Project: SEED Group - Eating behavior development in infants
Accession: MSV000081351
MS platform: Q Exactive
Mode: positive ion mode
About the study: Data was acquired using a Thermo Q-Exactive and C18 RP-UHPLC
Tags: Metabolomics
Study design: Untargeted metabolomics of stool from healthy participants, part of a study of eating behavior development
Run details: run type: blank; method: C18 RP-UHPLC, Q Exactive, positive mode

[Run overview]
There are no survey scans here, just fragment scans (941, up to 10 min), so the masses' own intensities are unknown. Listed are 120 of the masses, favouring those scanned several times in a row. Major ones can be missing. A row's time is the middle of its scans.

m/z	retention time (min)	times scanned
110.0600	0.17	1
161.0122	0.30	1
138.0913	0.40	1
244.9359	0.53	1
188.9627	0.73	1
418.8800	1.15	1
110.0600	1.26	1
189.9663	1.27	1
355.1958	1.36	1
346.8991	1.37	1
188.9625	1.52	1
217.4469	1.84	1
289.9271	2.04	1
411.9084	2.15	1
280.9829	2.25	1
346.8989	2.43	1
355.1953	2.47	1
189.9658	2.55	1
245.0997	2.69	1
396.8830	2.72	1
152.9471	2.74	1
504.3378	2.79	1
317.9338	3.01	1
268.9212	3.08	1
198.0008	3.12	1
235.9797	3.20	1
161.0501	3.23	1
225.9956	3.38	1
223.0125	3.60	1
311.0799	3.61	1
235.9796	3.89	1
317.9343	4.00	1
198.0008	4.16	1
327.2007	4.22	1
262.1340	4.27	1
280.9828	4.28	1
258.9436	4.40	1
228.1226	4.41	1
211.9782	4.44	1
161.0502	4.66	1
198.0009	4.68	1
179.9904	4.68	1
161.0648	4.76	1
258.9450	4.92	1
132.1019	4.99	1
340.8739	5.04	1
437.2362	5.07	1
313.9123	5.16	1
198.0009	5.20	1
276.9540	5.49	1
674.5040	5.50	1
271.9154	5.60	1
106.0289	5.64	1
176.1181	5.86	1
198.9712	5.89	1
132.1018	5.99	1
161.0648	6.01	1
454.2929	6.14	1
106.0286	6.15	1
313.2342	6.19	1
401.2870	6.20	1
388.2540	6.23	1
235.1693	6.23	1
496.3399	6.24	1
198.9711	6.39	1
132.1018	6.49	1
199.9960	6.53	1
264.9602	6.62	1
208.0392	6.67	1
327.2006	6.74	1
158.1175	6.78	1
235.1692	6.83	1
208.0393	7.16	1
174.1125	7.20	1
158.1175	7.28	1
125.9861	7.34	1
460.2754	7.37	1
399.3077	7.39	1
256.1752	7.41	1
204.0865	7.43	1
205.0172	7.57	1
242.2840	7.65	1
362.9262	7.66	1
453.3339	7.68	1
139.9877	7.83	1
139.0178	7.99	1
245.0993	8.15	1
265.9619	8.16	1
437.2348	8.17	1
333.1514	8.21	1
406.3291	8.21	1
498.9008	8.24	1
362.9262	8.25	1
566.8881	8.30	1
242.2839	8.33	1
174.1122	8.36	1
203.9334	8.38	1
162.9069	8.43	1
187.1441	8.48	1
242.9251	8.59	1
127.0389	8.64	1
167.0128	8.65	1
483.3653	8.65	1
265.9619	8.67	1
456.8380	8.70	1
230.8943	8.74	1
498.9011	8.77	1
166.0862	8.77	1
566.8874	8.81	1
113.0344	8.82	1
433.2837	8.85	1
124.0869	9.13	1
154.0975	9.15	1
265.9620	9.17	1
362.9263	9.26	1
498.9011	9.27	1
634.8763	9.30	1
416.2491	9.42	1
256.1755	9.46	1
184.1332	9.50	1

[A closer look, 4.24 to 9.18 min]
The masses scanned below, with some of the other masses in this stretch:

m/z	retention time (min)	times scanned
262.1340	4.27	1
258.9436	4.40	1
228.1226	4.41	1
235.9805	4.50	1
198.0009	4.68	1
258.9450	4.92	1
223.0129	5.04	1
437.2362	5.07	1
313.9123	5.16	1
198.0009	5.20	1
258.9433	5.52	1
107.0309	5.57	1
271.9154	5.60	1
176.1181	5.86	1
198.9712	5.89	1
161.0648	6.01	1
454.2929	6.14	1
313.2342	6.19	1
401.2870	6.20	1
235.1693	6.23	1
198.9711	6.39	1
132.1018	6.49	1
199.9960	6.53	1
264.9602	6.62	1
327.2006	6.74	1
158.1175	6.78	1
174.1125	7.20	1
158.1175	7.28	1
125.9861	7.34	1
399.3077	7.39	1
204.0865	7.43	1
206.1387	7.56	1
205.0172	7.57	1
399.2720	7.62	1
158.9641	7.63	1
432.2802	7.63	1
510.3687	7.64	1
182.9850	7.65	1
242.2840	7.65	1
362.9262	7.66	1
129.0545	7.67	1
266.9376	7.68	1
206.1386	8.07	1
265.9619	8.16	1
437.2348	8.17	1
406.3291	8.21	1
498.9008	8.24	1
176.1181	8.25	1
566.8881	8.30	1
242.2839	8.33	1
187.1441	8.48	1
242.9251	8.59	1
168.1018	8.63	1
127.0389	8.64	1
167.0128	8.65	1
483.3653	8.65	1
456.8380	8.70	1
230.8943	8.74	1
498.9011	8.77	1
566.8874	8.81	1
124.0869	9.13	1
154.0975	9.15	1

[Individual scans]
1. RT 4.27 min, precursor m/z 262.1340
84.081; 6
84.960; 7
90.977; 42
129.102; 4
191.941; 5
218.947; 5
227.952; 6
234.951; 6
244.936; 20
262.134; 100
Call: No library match. No confident formula. Low-mass fragments fit 129.102 C6H13N2O+, 84.081 C5H10N+.

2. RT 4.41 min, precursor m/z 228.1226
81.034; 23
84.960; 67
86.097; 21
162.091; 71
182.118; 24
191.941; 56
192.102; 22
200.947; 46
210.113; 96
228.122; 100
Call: Likely formula C11H17NO4 ([M+H]+, ion C11H18NO4+). Estimated probability 0.77.
Peak formulas, by exact mass:
  m/z 81.034 C5H5O+
  m/z 86.097 C5H12N+
  m/z 162.091 C10H12NO+
  m/z 182.118 C10H16NO2+
  m/z 192.102 C11H14NO2+
  m/z 210.113 C11H16NO3+
  m/z 228.122 C11H18NO4+ (precursor)

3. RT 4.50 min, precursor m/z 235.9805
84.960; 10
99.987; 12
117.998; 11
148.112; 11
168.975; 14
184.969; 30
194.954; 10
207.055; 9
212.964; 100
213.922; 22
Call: Reads as inorganic or metal-containing ion. Estimated probability 0.80.

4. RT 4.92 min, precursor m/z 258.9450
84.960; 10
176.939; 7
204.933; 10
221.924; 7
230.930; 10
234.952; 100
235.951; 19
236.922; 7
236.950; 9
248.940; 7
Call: Reads as inorganic or metal-containing ion. Estimated probability 0.80.

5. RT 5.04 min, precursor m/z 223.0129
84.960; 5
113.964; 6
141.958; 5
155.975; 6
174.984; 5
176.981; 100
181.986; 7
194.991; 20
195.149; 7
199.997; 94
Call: Reads as metal adduct ion. Estimated probability 0.56.

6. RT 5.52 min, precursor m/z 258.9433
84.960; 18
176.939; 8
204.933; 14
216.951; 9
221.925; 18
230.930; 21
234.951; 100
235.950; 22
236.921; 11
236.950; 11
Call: Reads as inorganic or metal-containing ion. Estimated probability 0.80.

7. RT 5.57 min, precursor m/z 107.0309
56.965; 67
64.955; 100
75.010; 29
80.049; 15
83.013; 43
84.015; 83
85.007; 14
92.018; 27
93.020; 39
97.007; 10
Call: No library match. No confident formula.

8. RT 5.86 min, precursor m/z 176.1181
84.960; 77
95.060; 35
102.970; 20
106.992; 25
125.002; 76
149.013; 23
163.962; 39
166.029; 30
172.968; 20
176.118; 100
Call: Ion formula probably C10H14N3+. Much of the strong signal is not assigned to this ion.

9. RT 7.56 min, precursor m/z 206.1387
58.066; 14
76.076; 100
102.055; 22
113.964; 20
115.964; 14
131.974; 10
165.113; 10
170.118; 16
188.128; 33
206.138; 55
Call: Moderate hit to Dexpanthenol, CC(C)(CO)C(O)C(=O)NCCCO; C9H19NO4 as [M+H]+. The formula is firmer than the structure.
Peak formulas, by exact mass:
  m/z 58.066 C3H8N+
  m/z 76.076 C3H10NO+
  m/z 102.055 C4H8NO2+
  m/z 170.118 C9H16NO2+
  m/z 188.128 C9H18NO3+
  m/z 206.138 C9H20NO4+ (precursor)

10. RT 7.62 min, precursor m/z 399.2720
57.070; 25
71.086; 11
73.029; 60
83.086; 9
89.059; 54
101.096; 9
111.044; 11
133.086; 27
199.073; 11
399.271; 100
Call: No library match. Candidate ion formulas, none certain: C22H39O6+ 0.28; C20H40NaO6+ 0.08. Low-mass fragments fit 133.086 C6H13O3+, 101.096 C6H13O+, 89.059 C4H9O2+, 83.086 C6H11+, 73.029 C3H5O2+, 71.086 C5H11+, 57.070 C4H9+. Commonly read as 133.086 (polyethylene glycol unit), 89.059 (polyethylene glycol unit), though other structures fit.

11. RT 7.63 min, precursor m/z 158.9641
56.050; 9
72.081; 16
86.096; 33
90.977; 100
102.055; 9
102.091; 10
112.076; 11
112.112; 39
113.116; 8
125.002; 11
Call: Reads as salt cluster ion. This scan alone may not settle the call. Estimated probability 0.78.

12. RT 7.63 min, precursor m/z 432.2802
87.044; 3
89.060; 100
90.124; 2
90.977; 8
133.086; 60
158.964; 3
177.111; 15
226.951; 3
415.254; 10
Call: Likely Nonaethylene glycol, OCCOCCOCCOCCOCCOCCOCCOCCOCCO (C18H38O10, [M+NH4]+). Estimated probability 0.87.
Chance of each structure for C18H38O10 [M+NH4]+:
  Nonaethylene glycol, OCCOCCOCCOCCOCCOCCOCCOCCOCCO (0.87)
  other (0.13)
Peak formulas, by exact mass:
  m/z 89.060 C4H9O2+ from *CCOCCO
  m/z 133.086 C6H13O3+ from *CCOCCOCCO
  m/z 177.111 C8H17O4+ from *CCOCCOCCOCCO
  m/z 415.254 C18H39O10+

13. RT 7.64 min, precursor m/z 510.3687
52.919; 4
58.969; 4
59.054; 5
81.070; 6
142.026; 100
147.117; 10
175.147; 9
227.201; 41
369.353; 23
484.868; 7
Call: [M+H]+ of C29H52NO4P; probably CC(C)CCCC(C)C1CCC2C3CC=C4CC(OP(=O)(O)OCCN)CCC4(C)C3CCC12C or a near isomer. Estimated probability 0.71. Class: Steroids and steroid derivatives. This scan alone may not settle the call.
Chance of each structure for C29H52NO4P [M+H]+:
  CC(C)CCCC(C)C1CCC2C3CC=C4CC(OP(=O)(O)OCCN)CCC4(C)C3CCC12C (0.29)
  other (0.71)
Peak formulas, by exact mass:
  m/z 81.070 C6H9+
  m/z 142.026 C2H9NO4P+
  m/z 147.117 C11H15+
  m/z 175.147 C13H19+
  m/z 369.353 C27H45+

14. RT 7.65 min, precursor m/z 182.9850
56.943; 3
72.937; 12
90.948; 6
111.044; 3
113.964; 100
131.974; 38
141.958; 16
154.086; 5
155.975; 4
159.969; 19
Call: Reads as inorganic or metal-containing ion. Estimated probability 0.80.

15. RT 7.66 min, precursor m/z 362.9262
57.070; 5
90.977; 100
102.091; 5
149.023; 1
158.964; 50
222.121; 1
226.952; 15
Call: Reads as salt cluster ion. Estimated probability 0.94.

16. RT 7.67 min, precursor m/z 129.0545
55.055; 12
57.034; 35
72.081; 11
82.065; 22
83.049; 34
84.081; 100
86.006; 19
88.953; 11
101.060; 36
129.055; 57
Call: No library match. No confident formula. Precursor loses CO to 101.060, CH2O2 to 83.049, C2H2O3 to 55.055. Low-mass fragments fit 101.060 C5H9O2+, 83.049 C5H7O+, 57.034 C3H5O+, 55.055 C4H7+.

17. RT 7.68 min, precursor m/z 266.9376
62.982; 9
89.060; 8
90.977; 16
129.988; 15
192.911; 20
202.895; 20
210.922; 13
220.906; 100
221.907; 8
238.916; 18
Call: Reads as inorganic or metal-containing ion. Estimated probability 0.80.

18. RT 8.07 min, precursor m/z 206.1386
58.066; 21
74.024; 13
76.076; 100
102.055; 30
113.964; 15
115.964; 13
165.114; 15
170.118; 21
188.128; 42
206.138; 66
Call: Likely formula C9H19NO4 ([M+H]+, ion C9H20NO4+). Estimated probability 0.82.
Chance of each structure for C9H19NO4 [M+H]+:
  Dexpanthenol, CC(C)(CO)C(O)C(=O)NCCCO (0.26)
  other (0.74)
Peak formulas, by exact mass:
  m/z 58.066 C3H8N+
  m/z 74.024 C2H4NO2+
  m/z 76.076 C3H10NO+
  m/z 102.055 C4H8NO2+
  m/z 170.118 C9H16NO2+
  m/z 188.128 C9H18NO3+
  m/z 206.138 C9H20NO4+ (precursor)

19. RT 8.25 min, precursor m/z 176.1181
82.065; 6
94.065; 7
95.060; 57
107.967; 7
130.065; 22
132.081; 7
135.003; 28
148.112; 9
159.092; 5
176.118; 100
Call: Composition C10H14N3+; not identified further. Estimated probability 0.98.
Peak formulas, by exact mass:
  m/z 82.065 C5H8N+
  m/z 94.065 C6H8N+
  m/z 95.060 C5H7N2+
  m/z 130.065 C9H8N+
  m/z 132.081 C9H10N+
  m/z 159.092 C10H11N2+
  m/z 176.118 C10H14N3+ (precursor)

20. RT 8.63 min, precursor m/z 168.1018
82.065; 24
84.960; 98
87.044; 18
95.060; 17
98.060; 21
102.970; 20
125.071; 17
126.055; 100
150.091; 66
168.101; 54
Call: Composition C9H14NO2+; not identified further. Estimated probability 0.99.
Peak formulas, by exact mass:
  m/z 82.065 C5H8N+
  m/z 87.044 C4H7O2+
  m/z 98.060 C5H8NO+
  m/z 126.055 C6H8NO2+
  m/z 150.091 C9H12NO+
  m/z 168.101 C9H14NO2+ (precursor)

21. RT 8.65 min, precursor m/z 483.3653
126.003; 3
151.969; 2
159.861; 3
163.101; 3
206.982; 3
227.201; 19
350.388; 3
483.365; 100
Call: Likely formula C26H52O6 ([M+Na]+, ion C26H52NaO6+). This ion alone may not settle the call. Estimated probability 0.92.
Peak formulas, by exact mass:
  m/z 227.201 C14H27O2+
  m/z 483.365 C26H52NaO6+ (precursor)

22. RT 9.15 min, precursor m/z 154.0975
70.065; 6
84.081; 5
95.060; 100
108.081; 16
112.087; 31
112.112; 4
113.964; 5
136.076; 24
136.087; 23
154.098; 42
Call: Likely formula C7H11N3O ([M+H]+, ion C7H12N3O+). Estimated probability 1.00.
Chance of each structure for C7H11N3O [M+H]+:
  N-Acetylhistamine, CC(=O)NCCc1c[nH]cn1 (0.36)
  other (0.64)
Peak formulas, by exact mass:
  m/z 70.065 C4H8N+
  m/z 84.081 C5H10N+
  m/z 95.060 C5H7N2+
  m/z 112.087 C5H10N3+
  m/z 136.087 C7H10N3+
  m/z 154.098 C7H12N3O+ (precursor)

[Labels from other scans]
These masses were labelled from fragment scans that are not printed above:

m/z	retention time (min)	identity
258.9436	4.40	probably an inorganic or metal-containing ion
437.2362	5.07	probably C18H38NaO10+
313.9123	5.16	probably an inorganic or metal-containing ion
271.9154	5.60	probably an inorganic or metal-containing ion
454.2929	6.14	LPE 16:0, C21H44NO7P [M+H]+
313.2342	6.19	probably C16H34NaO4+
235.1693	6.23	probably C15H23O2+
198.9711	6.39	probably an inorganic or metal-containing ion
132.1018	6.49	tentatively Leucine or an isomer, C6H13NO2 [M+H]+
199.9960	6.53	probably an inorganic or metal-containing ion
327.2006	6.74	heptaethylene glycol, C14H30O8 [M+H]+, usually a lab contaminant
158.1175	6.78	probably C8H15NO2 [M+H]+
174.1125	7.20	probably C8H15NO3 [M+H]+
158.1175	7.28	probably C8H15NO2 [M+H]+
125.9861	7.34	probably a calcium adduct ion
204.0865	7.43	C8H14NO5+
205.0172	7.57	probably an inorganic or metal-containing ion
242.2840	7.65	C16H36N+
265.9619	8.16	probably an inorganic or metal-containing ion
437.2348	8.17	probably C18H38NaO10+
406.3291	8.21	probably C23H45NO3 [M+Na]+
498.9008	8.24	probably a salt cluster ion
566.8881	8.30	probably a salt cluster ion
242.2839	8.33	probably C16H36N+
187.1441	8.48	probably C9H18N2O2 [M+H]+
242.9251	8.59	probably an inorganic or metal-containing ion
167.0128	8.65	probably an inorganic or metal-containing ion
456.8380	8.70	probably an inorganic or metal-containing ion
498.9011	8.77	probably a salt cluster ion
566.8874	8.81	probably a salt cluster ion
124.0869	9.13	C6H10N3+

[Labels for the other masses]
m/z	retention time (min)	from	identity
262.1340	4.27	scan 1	unknown
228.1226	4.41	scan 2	probably C11H17NO4 [M+H]+
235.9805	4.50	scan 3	probably an inorganic or metal-containing ion
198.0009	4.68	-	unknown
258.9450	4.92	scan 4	probably an inorganic or metal-containing ion
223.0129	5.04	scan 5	probably a metal adduct ion
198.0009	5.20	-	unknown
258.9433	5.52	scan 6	probably an inorganic or metal-containing ion
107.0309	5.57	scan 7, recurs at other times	unknown (perhaps background, or a peak's tail)
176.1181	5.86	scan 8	tentatively C10H14N3+ (the spectrum may be mixed)
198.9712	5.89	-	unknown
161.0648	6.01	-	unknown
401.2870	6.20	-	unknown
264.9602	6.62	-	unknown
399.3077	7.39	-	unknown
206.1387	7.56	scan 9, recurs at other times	tentatively Dexpanthenol or an isomer, C9H19NO4 [M+H]+ (perhaps background, or a peak's tail)
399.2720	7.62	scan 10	unknown
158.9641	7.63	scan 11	probably a salt cluster ion
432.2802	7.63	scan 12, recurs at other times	likely Nonaethylene glycol, C18H38O10 [M+NH4]+, usually a lab contaminant (perhaps background, or a peak's tail)
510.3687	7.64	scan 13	likely CC(C)CCCC(C)C1CCC2C3CC=C4CC(OP(=O)(O)OCCN)CCC4(C)C3CCC12C or an isomer, C29H52NO4P [M+H]+
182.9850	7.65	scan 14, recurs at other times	probably an inorganic or metal-containing ion (perhaps background, or a peak's tail)
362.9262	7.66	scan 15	probably a salt cluster ion
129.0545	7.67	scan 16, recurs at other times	unknown (perhaps background, or a peak's tail)
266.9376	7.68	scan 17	probably an inorganic or metal-containing ion
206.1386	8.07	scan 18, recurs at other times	probably C9H19NO4 [M+H]+ (perhaps background, or a peak's tail)
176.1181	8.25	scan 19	C10H14N3+
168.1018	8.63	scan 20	C9H14NO2+
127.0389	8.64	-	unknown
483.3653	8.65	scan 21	probably C26H52O6 [M+Na]+
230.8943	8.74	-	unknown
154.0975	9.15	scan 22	probably C7H11N3O [M+H]+